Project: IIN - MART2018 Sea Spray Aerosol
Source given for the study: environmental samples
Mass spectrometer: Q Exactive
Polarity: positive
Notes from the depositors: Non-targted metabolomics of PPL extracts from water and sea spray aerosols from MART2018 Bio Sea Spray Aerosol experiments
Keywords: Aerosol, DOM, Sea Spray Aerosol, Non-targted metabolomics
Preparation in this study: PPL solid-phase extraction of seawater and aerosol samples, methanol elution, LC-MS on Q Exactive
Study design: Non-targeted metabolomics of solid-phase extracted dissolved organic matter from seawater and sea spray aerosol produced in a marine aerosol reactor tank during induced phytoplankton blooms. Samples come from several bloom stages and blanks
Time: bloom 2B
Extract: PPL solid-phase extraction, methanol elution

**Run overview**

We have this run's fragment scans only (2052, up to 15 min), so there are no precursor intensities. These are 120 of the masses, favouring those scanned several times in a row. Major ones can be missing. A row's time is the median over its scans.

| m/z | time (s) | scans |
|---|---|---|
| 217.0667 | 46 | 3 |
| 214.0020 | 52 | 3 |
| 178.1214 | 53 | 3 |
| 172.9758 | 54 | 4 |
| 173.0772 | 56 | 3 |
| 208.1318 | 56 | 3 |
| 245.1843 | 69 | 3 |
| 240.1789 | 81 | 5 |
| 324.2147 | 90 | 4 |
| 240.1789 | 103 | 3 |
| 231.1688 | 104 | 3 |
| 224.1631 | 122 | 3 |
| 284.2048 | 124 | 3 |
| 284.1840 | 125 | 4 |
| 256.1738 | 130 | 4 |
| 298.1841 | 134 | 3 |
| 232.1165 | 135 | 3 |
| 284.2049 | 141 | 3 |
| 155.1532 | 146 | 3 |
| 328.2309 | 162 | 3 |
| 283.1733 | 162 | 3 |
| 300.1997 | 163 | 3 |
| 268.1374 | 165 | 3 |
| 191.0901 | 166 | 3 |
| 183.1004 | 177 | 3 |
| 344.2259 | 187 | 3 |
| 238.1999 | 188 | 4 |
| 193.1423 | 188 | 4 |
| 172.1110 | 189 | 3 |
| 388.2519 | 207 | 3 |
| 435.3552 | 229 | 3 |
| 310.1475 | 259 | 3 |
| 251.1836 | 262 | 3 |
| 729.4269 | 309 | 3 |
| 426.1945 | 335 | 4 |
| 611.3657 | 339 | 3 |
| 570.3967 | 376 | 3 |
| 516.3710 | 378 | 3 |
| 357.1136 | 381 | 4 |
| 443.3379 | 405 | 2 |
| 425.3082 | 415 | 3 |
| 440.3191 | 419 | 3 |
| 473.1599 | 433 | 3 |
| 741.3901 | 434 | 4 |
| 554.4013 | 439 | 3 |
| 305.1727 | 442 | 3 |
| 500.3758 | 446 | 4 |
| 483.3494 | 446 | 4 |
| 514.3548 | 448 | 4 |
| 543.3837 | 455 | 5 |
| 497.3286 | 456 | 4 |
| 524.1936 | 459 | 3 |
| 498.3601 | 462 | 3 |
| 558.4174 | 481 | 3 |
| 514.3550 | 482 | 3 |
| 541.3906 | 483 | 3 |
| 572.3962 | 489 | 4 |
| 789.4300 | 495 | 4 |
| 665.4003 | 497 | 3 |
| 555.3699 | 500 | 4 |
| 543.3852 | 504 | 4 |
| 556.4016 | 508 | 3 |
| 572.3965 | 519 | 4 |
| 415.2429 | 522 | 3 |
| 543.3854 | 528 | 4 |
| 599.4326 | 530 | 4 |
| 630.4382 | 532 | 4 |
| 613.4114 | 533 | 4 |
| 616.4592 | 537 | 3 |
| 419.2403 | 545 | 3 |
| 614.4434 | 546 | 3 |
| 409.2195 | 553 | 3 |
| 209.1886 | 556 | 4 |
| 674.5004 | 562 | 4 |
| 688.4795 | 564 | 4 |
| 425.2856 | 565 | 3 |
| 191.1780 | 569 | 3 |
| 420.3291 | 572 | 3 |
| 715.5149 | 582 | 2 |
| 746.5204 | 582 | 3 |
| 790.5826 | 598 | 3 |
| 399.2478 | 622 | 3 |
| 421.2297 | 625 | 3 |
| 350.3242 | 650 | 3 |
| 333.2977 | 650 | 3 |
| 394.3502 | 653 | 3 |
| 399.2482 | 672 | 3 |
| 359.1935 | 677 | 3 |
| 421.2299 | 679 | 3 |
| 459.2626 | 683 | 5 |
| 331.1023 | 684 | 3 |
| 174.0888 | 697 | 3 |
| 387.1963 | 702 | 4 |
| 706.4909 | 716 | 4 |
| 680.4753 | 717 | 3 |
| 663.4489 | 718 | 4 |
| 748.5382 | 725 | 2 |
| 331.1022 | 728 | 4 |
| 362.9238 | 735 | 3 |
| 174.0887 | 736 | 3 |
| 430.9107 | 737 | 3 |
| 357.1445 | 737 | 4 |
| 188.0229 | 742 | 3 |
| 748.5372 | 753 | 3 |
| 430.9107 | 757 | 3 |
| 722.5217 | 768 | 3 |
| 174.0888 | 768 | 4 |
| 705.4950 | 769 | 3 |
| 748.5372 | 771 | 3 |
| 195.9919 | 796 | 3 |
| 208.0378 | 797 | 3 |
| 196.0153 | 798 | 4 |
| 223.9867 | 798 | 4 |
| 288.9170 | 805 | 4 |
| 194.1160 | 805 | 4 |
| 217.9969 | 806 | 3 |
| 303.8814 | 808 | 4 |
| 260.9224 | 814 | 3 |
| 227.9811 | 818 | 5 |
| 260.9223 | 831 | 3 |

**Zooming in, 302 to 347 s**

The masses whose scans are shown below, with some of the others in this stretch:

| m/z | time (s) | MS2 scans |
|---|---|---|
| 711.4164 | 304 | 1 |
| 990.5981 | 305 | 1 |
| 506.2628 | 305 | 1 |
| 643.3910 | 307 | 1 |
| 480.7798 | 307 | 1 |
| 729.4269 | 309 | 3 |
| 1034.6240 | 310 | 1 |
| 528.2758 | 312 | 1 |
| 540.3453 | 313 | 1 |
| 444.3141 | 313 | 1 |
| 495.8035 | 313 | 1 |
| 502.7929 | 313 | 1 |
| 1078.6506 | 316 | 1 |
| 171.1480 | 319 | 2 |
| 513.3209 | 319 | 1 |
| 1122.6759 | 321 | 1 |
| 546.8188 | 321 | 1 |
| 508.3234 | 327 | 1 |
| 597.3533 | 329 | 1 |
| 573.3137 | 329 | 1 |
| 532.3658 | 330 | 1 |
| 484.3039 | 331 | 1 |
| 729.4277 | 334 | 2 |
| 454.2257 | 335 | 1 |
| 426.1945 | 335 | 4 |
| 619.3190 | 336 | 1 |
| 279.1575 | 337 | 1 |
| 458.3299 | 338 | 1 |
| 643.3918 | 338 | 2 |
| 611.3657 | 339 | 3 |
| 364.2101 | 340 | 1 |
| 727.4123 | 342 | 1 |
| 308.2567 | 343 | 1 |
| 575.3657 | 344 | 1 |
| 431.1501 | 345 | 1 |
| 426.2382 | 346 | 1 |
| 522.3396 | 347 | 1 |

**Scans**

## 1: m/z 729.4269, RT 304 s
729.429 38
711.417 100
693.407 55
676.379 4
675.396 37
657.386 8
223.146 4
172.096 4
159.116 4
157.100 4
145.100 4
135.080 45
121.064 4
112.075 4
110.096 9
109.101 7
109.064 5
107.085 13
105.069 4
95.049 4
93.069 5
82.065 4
Ion C40H61N2O10+, likely [M+H]+ of C40H60N2O10; structure open. (p = 0.76).
Assigned peaks: m/z 93.069 C7H9+ | m/z 95.049 C6H7O+ | m/z 105.069 C8H9+ | m/z 107.085 C8H11+ | m/z 109.064 C7H9O+ | m/z 109.101 C8H13+ | m/z 110.096 C7H12N+ | m/z 112.075 C6H10NO+ | m/z 135.080 C9H11O+ | m/z 157.100 C12H13+ | m/z 223.146 C17H19+ | m/z 657.386 C40H53N2O6+ | m/z 675.396 C40H55N2O7+ (3 H2O lost) | m/z 693.407 C40H57N2O8+ (2 H2O lost) | m/z 711.417 C40H59N2O9+ (H2O lost) | m/z 729.429 C40H61N2O10+ precursor

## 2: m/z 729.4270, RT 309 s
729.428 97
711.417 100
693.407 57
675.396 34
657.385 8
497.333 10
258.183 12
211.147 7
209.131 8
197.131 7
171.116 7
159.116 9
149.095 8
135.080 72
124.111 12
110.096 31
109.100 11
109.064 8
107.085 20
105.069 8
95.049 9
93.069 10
Ion C40H61N2O10+, likely [M+H]+ of C40H60N2O10; structure open. (p = 0.76).
Assigned peaks: m/z 93.069 C7H9+ | m/z 95.049 C6H7O+ | m/z 105.069 C8H9+ | m/z 107.085 C8H11+ | m/z 109.064 C7H9O+ | m/z 109.100 C8H13+ | m/z 110.096 C7H12N+ | m/z 124.111 C8H14N+ | m/z 135.080 C9H11O+ | m/z 149.095 C10H13O+ | m/z 159.116 C12H15+ | m/z 171.116 C13H15+ | m/z 197.131 C15H17+ | m/z 209.131 C16H17+ | m/z 211.147 C16H19+ | m/z 258.183 C17H24NO+ | m/z 497.333 C30H45N2O4+ | m/z 657.385 C40H53N2O6+ | m/z 675.396 C40H55N2O7+ (3 H2O lost) | m/z 693.407 C40H57N2O8+ (2 H2O lost) | m/z 711.417 C40H59N2O9+ (H2O lost) | m/z 729.428 C40H61N2O10+ precursor

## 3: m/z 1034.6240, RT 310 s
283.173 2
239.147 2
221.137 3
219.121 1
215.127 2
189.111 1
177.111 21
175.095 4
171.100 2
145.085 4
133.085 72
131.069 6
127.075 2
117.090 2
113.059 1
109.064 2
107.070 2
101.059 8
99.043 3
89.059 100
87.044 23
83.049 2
[M+NH4]+ of C45H92O24; best candidate, uncertain: OCCOCCOCCOCCOCCOCCOCCOCC(COCCOCCOCCOCCOCCOCCOCCO)OCCOCCOCCOCCOCCOCCOCCO. (p = 0.50).
Possible structures for C45H92O24 [M+NH4]+ (probability): OCCOCCOCCOCCOCCOCCOCCOCC(COCCOCCOCCOCCOCCOCCOCCO)OCCOCCOCCOCCOCCOCCOCCO (50%) | other (50%)
Assigned peaks: m/z 87.044 C4H7O2+ | m/z 89.059 C4H9O2+ | m/z 101.059 C5H9O2+ | m/z 131.069 C6H11O3+ | m/z 133.085 C6H13O3+ | m/z 177.111 C8H17O4+

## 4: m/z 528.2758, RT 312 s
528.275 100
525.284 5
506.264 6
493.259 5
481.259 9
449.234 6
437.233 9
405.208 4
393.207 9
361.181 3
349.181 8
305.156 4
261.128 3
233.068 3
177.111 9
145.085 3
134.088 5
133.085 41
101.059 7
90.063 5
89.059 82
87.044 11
Small ions: 133.085 C6H13O3+, 101.059 C5H9O2+, 89.059 C4H9O2+, 87.044 C4H7O2+. Often a marker: 133.085 (polyethylene glycol unit), 89.059 (polyethylene glycol unit); isomers are possible. No formula scored well. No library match.

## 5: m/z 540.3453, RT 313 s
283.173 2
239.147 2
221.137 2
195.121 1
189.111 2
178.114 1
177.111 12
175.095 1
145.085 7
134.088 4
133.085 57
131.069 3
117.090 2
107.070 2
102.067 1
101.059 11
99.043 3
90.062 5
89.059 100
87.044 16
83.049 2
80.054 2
Small ions: 145.085 C7H13O3+, 133.085 C6H13O3+, 101.059 C5H9O2+, 89.059 C4H9O2+, 87.044 C4H7O2+. Often a marker: 133.085 (polyethylene glycol unit), 89.059 (polyethylene glycol unit); isomers are possible. Ranked ion formulas (unconfirmed): C24H50N3O10+ 0.33. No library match.

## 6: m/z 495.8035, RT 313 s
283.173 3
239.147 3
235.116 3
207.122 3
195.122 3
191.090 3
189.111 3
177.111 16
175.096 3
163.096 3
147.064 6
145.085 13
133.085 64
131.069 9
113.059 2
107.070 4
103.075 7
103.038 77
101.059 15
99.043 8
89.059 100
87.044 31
Small ions: 147.064 C6H11O4+, 145.085 C7H13O3+, 133.085 C6H13O3+, 131.069 C6H11O3+, 103.075 C5H11O2+, 103.038 C4H7O3+, 101.059 C5H9O2+, 99.043 C5H7O2+, 89.059 C4H9O2+, 87.044 C4H7O2+. Often a marker: 133.085 (polyethylene glycol unit), 89.059 (polyethylene glycol unit); isomers are possible. No formula scored well. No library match.

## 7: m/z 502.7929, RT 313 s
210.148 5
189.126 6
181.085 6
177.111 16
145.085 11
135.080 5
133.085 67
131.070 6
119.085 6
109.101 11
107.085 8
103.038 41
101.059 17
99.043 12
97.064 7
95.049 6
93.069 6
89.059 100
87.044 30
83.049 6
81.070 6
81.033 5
Small ions: 145.085 C7H13O3+, 135.080 C9H11O+, 133.085 C6H13O3+, 131.070 C6H11O3+, 119.085 C9H11+, 109.101 C8H13+, 107.085 C8H11+, 103.038 C4H7O3+, 101.059 C5H9O2+, 99.043 C5H7O2+, 97.064 C6H9O+, 95.049 C6H7O+, 93.069 C7H9+, 89.059 C4H9O2+, 87.044 C4H7O2+, 83.049 C5H7O+, 81.070 C6H9+, 81.033 C5H5O+. Often a marker: 133.085 (polyethylene glycol unit), 89.059 (polyethylene glycol unit); isomers are possible. No formula scored well. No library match.

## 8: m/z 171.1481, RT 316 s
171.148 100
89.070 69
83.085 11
Ion C9H19N2O+, likely [M+H]+ of C9H18N2O; structure open. (p = 0.93).
Possible structures for C9H18N2O [M+H]+ (probability): 2-amino-N-cyclohexylpropanamide, CC(N)C(=O)NC1CCCCC1 (8%) | 2-(methylamino)-N-(1-methylcyclopentyl)acetamide, CNCC(=O)NC1(C)CCCC1 (4%) | 1-Cyclohexyl-3-ethylurea, CCNC(=O)NC1CCCCC1 (4%) | other (84%)
Assigned peaks: m/z 83.085 C6H11+ (C3H8N2O lost) | m/z 89.070 C3H9N2O+ (C6H10 lost) | m/z 171.148 C9H19N2O+ precursor

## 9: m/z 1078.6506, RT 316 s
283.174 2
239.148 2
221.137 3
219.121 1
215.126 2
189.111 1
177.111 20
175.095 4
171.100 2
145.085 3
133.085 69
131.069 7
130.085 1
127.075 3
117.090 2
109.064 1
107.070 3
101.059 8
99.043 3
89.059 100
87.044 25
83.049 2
Best ion formula, uncertain: C47H100NO25+. (p = 0.61).
Possible structures for C47H96O25 [M+NH4]+ (probability): OCCOCCOCCOCCOCCOCCOCCOCCOCCOCCOCCOCCOCCOCCOCCOCCOCCOCCOCCOCCOCCOCCOCC(O)CO (in silico) (7%) | COC(O)COCCOCCOCCOCCOCCOCCOCCOCCOCCOCCOCCOCCOCCOCCOCCOCCOCCOCCOCCOCCOCCOCCO (5%) | other (88%)
Assigned peaks: m/z 87.044 C4H7O2+ | m/z 89.059 C4H9O2+ | m/z 101.059 C5H9O2+ | m/z 131.069 C6H11O3+ | m/z 133.085 C6H13O3+ | m/z 175.095 C8H15O4+ | m/z 177.111 C8H17O4+

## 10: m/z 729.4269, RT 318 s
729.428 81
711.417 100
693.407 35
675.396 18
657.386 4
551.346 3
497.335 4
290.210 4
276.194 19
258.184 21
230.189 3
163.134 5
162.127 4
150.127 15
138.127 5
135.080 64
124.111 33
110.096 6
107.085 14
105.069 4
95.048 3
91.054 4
Ion C40H61N2O10+, likely [M+H]+ of C40H60N2O10; structure open. (p = 0.85).
Assigned peaks: m/z 91.054 C7H7+ | m/z 107.085 C8H11+ | m/z 110.096 C7H12N+ | m/z 124.111 C8H14N+ | m/z 135.080 C9H11O+ | m/z 138.127 C9H16N+ | m/z 150.127 C10H16N+ | m/z 258.184 C17H24NO+ | m/z 276.194 C17H26NO2+ | m/z 290.210 C18H28NO2+ | m/z 675.396 C40H55N2O7+ (3 H2O lost) | m/z 693.407 C40H57N2O8+ (2 H2O lost) | m/z 711.417 C40H59N2O9+ (H2O lost) | m/z 729.428 C40H61N2O10+ precursor

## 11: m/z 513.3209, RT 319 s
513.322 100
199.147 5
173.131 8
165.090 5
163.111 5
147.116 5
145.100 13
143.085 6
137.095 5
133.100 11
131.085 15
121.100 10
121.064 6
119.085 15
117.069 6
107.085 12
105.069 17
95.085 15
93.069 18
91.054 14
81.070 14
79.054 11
Small ions: 173.131 C13H17+, 165.090 C10H13O2+, 163.111 C11H15O+, 147.116 C11H15+, 145.100 C11H13+, 143.085 C11H11+, 137.095 C9H13O+, 133.100 C10H13+, 131.085 C10H11+, 121.100 C9H13+, 121.064 C8H9O+, 119.085 C9H11+, 117.069 C9H9+, 107.085 C8H11+, 105.069 C8H9+, 95.085 C7H11+, 93.069 C7H9+, 91.054 C7H7+, 81.070 C6H9+, 79.054 C6H7+. Often a marker: 91.054 (benzyl or tropylium); isomers are possible. No formula scored well. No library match.

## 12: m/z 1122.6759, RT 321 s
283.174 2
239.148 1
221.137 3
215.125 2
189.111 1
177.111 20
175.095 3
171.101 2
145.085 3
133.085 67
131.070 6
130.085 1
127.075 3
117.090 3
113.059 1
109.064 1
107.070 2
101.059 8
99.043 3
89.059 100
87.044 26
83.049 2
Small ions: 133.085 C6H13O3+, 131.070 C6H11O3+, 101.059 C5H9O2+, 89.059 C4H9O2+, 87.044 C4H7O2+. Often a marker: 133.085 (polyethylene glycol unit), 89.059 (polyethylene glycol unit); isomers are possible. No formula scored well. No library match.

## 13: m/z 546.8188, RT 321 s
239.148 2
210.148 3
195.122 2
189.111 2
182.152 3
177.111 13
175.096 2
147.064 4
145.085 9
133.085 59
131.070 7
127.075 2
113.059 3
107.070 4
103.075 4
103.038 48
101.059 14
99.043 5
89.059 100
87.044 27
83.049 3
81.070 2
Small ions: 145.085 C7H13O3+, 133.085 C6H13O3+, 131.070 C6H11O3+, 103.038 C4H7O3+, 101.059 C5H9O2+, 89.059 C4H9O2+, 87.044 C4H7O2+. Often a marker: 133.085 (polyethylene glycol unit), 89.059 (polyethylene glycol unit); isomers are possible. No formula scored well. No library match.

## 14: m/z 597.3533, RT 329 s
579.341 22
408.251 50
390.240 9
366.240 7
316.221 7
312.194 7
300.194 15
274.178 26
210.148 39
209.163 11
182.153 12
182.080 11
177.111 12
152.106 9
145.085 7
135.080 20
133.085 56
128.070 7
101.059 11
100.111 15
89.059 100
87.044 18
Small ions: 152.106 C9H14NO+, 145.085 C7H13O3+, 135.080 C9H11O+, 133.085 C6H13O3+, 128.070 C6H10NO2+, 101.059 C5H9O2+, 100.111 C6H14N+, 89.059 C4H9O2+, 87.044 C4H7O2+. Often a marker: 133.085 (polyethylene glycol unit), 89.059 (polyethylene glycol unit); isomers are possible. Ranked ion formulas (unconfirmed): C31H53N2O7S+ 0.09. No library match.

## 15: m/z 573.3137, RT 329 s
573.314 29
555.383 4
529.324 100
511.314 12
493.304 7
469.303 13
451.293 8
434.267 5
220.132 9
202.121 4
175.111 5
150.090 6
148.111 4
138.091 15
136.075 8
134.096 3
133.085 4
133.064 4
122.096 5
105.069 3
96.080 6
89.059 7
Neutral losses: CO2 to 529.324. Small ions: 150.090 C9H12NO+, 138.091 C8H12NO+, 136.075 C8H10NO+, 96.080 C6H10N+, 89.059 C4H9O2+. Ranked ion formulas (unconfirmed): C31H45N2O8+ 0.16. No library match.

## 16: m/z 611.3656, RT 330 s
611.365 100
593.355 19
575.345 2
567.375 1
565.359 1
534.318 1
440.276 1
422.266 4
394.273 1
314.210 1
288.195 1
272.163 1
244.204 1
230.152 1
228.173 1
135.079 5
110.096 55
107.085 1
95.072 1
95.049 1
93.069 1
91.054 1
Neutral losses: H2O to 593.355. Ranked ion formulas (unconfirmed): C35H51N2O7+ 0.88. The first would be C35H50N2O7 as [M+H]+. Under C35H51N2O7+: assigned ions: 593.355 C35H49N2O6+, 422.266 C27H36NO3+, 135.079 C9H11O+, 110.096 C7H12N+. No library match.

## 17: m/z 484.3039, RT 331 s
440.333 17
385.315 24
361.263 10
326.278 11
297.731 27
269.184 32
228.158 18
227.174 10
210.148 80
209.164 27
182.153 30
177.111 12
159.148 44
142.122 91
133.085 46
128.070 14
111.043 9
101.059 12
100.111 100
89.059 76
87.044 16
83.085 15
Small ions: 159.148 C8H19N2O+, 142.122 C8H16NO+, 133.085 C6H13O3+, 128.070 C6H10NO2+, 111.043 C6H7O2+, 101.059 C5H9O2+, 100.111 C6H14N+, 89.059 C4H9O2+, 87.044 C4H7O2+, 83.085 C6H11+. Often a marker: 133.085 (polyethylene glycol unit), 89.059 (polyethylene glycol unit); isomers are possible. No formula scored well. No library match.

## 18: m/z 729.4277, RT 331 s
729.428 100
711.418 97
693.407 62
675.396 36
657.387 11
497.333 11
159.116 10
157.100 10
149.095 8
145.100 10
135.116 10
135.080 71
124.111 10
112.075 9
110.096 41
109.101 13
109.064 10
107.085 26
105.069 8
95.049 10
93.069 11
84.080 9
Ion C40H61N2O10+, likely [M+H]+ of C40H60N2O10; structure open. (p = 0.76).
Assigned peaks: m/z 84.080 C5H10N+ | m/z 93.069 C7H9+ | m/z 95.049 C6H7O+ | m/z 105.069 C8H9+ | m/z 107.085 C8H11+ | m/z 109.064 C7H9O+ | m/z 109.101 C8H13+ | m/z 110.096 C7H12N+ | m/z 112.075 C6H10NO+ | m/z 124.111 C8H14N+ | m/z 135.080 C9H11O+ | m/z 135.116 C10H15+ | m/z 145.100 C11H13+ | m/z 149.095 C10H13O+ | m/z 157.100 C12H13+ | m/z 159.116 C12H15+ | m/z 497.333 C30H45N2O4+ | m/z 657.387 C40H53N2O6+ | m/z 675.396 C40H55N2O7+ (3 H2O lost) | m/z 693.407 C40H57N2O8+ (2 H2O lost) | m/z 711.418 C40H59N2O9+ (H2O lost) | m/z 729.428 C40H61N2O10+ precursor

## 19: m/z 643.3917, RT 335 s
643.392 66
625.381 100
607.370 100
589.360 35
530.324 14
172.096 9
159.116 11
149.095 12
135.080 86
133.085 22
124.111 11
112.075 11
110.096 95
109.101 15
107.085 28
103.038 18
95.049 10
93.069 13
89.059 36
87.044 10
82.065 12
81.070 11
Ion C36H55N2O8+, likely [M+H]+ of C36H54N2O8; structure open. (p = 0.85).
Assigned peaks: m/z 81.070 C6H9+ | m/z 82.065 C5H8N+ | m/z 87.044 C4H7O2+ | m/z 93.069 C7H9+ | m/z 95.049 C6H7O+ | m/z 103.038 C4H7O3+ | m/z 107.085 C8H11+ | m/z 109.101 C8H13+ | m/z 110.096 C7H12N+ | m/z 112.075 C6H10NO+ | m/z 124.111 C8H14N+ | m/z 135.080 C9H11O+ | m/z 149.095 C10H13O+ | m/z 159.116 C12H15+ | m/z 172.096 C8H14NO3+ | m/z 530.324 C34H44NO4+ | m/z 589.360 C36H49N2O5+ (3 H2O lost) | m/z 607.370 C36H51N2O6+ (2 H2O lost) | m/z 625.381 C36H53N2O7+ (H2O lost) | m/z 643.392 C36H55N2O8+ precursor

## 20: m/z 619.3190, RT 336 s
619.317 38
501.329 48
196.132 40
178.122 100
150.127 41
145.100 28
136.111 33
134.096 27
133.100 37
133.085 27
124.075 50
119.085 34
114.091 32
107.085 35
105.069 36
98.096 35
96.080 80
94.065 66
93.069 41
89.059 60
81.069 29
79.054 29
Small ions: 150.127 C10H16N+, 145.100 C11H13+, 136.111 C9H14N+, 134.096 C9H12N+, 133.100 C10H13+, 133.085 C6H13O3+, 124.075 C7H10NO+, 119.085 C9H11+, 114.091 C6H12NO+, 107.085 C8H11+, 105.069 C8H9+, 98.096 C6H12N+, 96.080 C6H10N+, 94.065 C6H8N+, 93.069 C7H9+, 89.059 C4H9O2+, 81.069 C6H9+, 79.054 C6H7+. Often a marker: 133.085 (polyethylene glycol unit), 89.059 (polyethylene glycol unit); isomers are possible. Ranked ion formulas (unconfirmed): C32H47N2O10+ 0.12. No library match.

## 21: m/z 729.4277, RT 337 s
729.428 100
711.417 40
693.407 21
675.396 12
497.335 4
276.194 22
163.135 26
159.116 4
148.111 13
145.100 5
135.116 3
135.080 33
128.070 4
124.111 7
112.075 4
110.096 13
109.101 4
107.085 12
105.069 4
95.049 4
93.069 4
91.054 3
Ion C40H61N2O10+, likely [M+H]+ of C40H60N2O10; structure open. (p = 0.84).
Assigned peaks: m/z 91.054 C7H7+ | m/z 93.069 C7H9+ | m/z 95.049 C6H7O+ | m/z 105.069 C8H9+ | m/z 107.085 C8H11+ | m/z 109.101 C8H13+ | m/z 110.096 C7H12N+ | m/z 112.075 C6H10NO+ | m/z 124.111 C8H14N+ | m/z 128.070 C6H10NO2+ | m/z 135.080 C9H11O+ | m/z 135.116 C10H15+ | m/z 145.100 C11H13+ | m/z 148.111 C10H14N+ | m/z 159.116 C12H15+ | m/z 163.135 C11H17N+• | m/z 276.194 C17H26NO2+ | m/z 497.335 C30H45N2O4+ | m/z 675.396 C40H55N2O7+ (3 H2O lost) | m/z 693.407 C40H57N2O8+ (2 H2O lost) | m/z 711.417 C40H59N2O9+ (H2O lost) | m/z 729.428 C40H61N2O10+ precursor

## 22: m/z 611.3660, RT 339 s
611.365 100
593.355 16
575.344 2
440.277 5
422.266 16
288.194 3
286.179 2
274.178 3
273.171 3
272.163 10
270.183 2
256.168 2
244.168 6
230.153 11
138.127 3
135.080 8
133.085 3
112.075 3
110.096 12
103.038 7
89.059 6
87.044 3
Neutral losses: H2O to 593.355, 2 H2O to 575.344. Small ions: 138.127 C9H16N+, 135.080 C9H11O+, 133.085 C6H13O3+, 112.075 C6H10NO+, 110.096 C7H12N+, 103.038 C4H7O3+, 89.059 C4H9O2+, 87.044 C4H7O2+. Often a marker: 133.085 (polyethylene glycol unit), 89.059 (polyethylene glycol unit); isomers are possible. Ranked ion formulas (unconfirmed): C35H51N2O7+ 0.35. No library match.

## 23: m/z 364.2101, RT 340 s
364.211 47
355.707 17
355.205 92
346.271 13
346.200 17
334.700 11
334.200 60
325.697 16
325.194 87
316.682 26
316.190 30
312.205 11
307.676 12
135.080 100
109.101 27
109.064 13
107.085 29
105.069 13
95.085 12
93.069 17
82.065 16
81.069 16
Neutral losses: H2O to 346.200, CH2O to 334.200. Small ions: 135.080 C9H11O+, 109.101 C8H13+, 109.064 C7H9O+, 107.085 C8H11+, 105.069 C8H9+, 95.085 C7H11+, 93.069 C7H9+, 82.065 C5H8N+, 81.069 C6H9+. No formula scored well. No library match.

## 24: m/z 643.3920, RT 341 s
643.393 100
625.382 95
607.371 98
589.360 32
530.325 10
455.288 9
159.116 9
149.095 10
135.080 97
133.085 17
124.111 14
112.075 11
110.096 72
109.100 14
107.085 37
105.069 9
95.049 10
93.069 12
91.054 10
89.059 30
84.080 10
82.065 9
Ion C36H55N2O8+, likely [M+H]+ of C36H54N2O8; structure open. (p = 0.85).
Assigned peaks: m/z 82.065 C5H8N+ | m/z 84.080 C5H10N+ | m/z 91.054 C7H7+ | m/z 93.069 C7H9+ | m/z 95.049 C6H7O+ | m/z 105.069 C8H9+ | m/z 107.085 C8H11+ | m/z 109.100 C8H13+ | m/z 110.096 C7H12N+ | m/z 112.075 C6H10NO+ | m/z 124.111 C8H14N+ | m/z 135.080 C9H11O+ | m/z 149.095 C10H13O+ | m/z 159.116 C12H15+ | m/z 455.288 C27H39N2O4+ | m/z 589.360 C36H49N2O5+ (3 H2O lost) | m/z 607.371 C36H51N2O6+ (2 H2O lost) | m/z 625.382 C36H53N2O7+ (H2O lost) | m/z 643.393 C36H55N2O8+ precursor

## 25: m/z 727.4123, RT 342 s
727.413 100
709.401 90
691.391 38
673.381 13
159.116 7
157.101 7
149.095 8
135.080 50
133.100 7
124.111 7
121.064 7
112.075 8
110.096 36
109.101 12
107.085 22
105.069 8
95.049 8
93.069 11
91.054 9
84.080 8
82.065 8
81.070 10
Neutral losses: H2O to 709.401, 2 H2O to 691.391, 3 H2O to 673.381. Small ions: 159.116 C12H15+, 157.101 C12H13+, 149.095 C10H13O+, 135.080 C9H11O+, 133.100 C10H13+, 124.111 C8H14N+, 121.064 C8H9O+, 112.075 C6H10NO+, 110.096 C7H12N+, 109.101 C8H13+, 107.085 C8H11+, 105.069 C8H9+, 95.049 C6H7O+, 93.069 C7H9+, 91.054 C7H7+, 84.080 C5H10N+, 82.065 C5H8N+, 81.070 C6H9+. Ranked ion formulas (unconfirmed): C40H59N2O10+ 0.32. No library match.

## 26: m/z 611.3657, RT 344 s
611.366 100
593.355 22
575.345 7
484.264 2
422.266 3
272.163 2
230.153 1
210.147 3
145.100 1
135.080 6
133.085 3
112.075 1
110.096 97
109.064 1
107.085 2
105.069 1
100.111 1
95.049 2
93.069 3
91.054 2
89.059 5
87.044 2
Neutral losses: H2O to 593.355. Ranked ion formulas (unconfirmed): C35H51N2O7+ 0.72. The first would be C35H50N2O7 as [M+H]+. Under C35H51N2O7+: assigned product ions: 593.355 C35H49N2O6+, 575.345 C35H47N2O5+, 135.080 C9H11O+, 110.096 C7H12N+. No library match.

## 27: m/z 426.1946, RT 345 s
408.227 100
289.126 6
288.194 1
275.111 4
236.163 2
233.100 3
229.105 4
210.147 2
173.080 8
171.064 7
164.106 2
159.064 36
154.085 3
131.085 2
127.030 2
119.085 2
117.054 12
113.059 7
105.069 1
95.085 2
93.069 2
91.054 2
The ion is C17H32NO11+. A better scan would help confirm this. Some main peaks are unassigned, so the spectrum may be mixed.

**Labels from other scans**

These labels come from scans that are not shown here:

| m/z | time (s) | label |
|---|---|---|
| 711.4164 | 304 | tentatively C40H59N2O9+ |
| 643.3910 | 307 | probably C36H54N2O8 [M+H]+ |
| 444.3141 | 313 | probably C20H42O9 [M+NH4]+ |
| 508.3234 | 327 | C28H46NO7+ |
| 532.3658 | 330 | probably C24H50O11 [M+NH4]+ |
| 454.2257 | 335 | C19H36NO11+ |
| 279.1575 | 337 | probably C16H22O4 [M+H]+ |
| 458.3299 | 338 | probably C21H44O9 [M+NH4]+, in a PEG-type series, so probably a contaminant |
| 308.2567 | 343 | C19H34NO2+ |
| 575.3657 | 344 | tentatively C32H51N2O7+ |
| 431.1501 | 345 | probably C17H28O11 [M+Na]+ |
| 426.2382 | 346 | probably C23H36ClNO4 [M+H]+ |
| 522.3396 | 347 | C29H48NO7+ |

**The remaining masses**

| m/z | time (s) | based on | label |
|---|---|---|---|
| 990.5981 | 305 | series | probably an ethoxylated polymer, one of a series 44.026 Da apart in neutral mass |
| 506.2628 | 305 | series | probably an ethoxylated polymer, one of a series 44.026 Da apart in neutral mass |
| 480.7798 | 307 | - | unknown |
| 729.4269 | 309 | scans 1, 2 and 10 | probably C40H60N2O10 [M+H]+ |
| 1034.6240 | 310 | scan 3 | tentatively OCCOCCOCCOCCOCCOCCOCCOCC(COCCOCCOCCOCCOCCOCCOCCO)OCCOCCOCCOCCOCCOCCOCCO, C45H92O24 [M+NH4]+, usually a lab contaminant |
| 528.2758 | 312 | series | probably an ethoxylated polymer, one of a series 44.026 Da apart in neutral mass |
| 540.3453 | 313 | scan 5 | unknown |
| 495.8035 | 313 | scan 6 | unknown |
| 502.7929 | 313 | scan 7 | unknown |
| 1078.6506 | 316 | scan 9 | tentatively C47H100NO25+, in a PEG-type series, so probably a contaminant |
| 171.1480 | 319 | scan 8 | probably C9H18N2O [M+H]+ |
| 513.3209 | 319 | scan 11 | unknown |
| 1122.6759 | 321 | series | probably an ethoxylated polymer, one of a series 44.026 Da apart in neutral mass |
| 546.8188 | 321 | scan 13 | unknown |
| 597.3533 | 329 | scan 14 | unknown |
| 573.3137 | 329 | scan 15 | unknown |
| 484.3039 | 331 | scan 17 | unknown |
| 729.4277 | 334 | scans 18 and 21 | probably C40H60N2O10 [M+H]+ |
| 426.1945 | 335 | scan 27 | probably C17H32NO11+ (the spectrum may be mixed) |
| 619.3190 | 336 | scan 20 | unknown |
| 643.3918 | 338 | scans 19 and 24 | probably C36H54N2O8 [M+H]+ |
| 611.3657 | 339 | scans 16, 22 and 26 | unknown |
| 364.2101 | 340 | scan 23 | unknown |
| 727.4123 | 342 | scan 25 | unknown |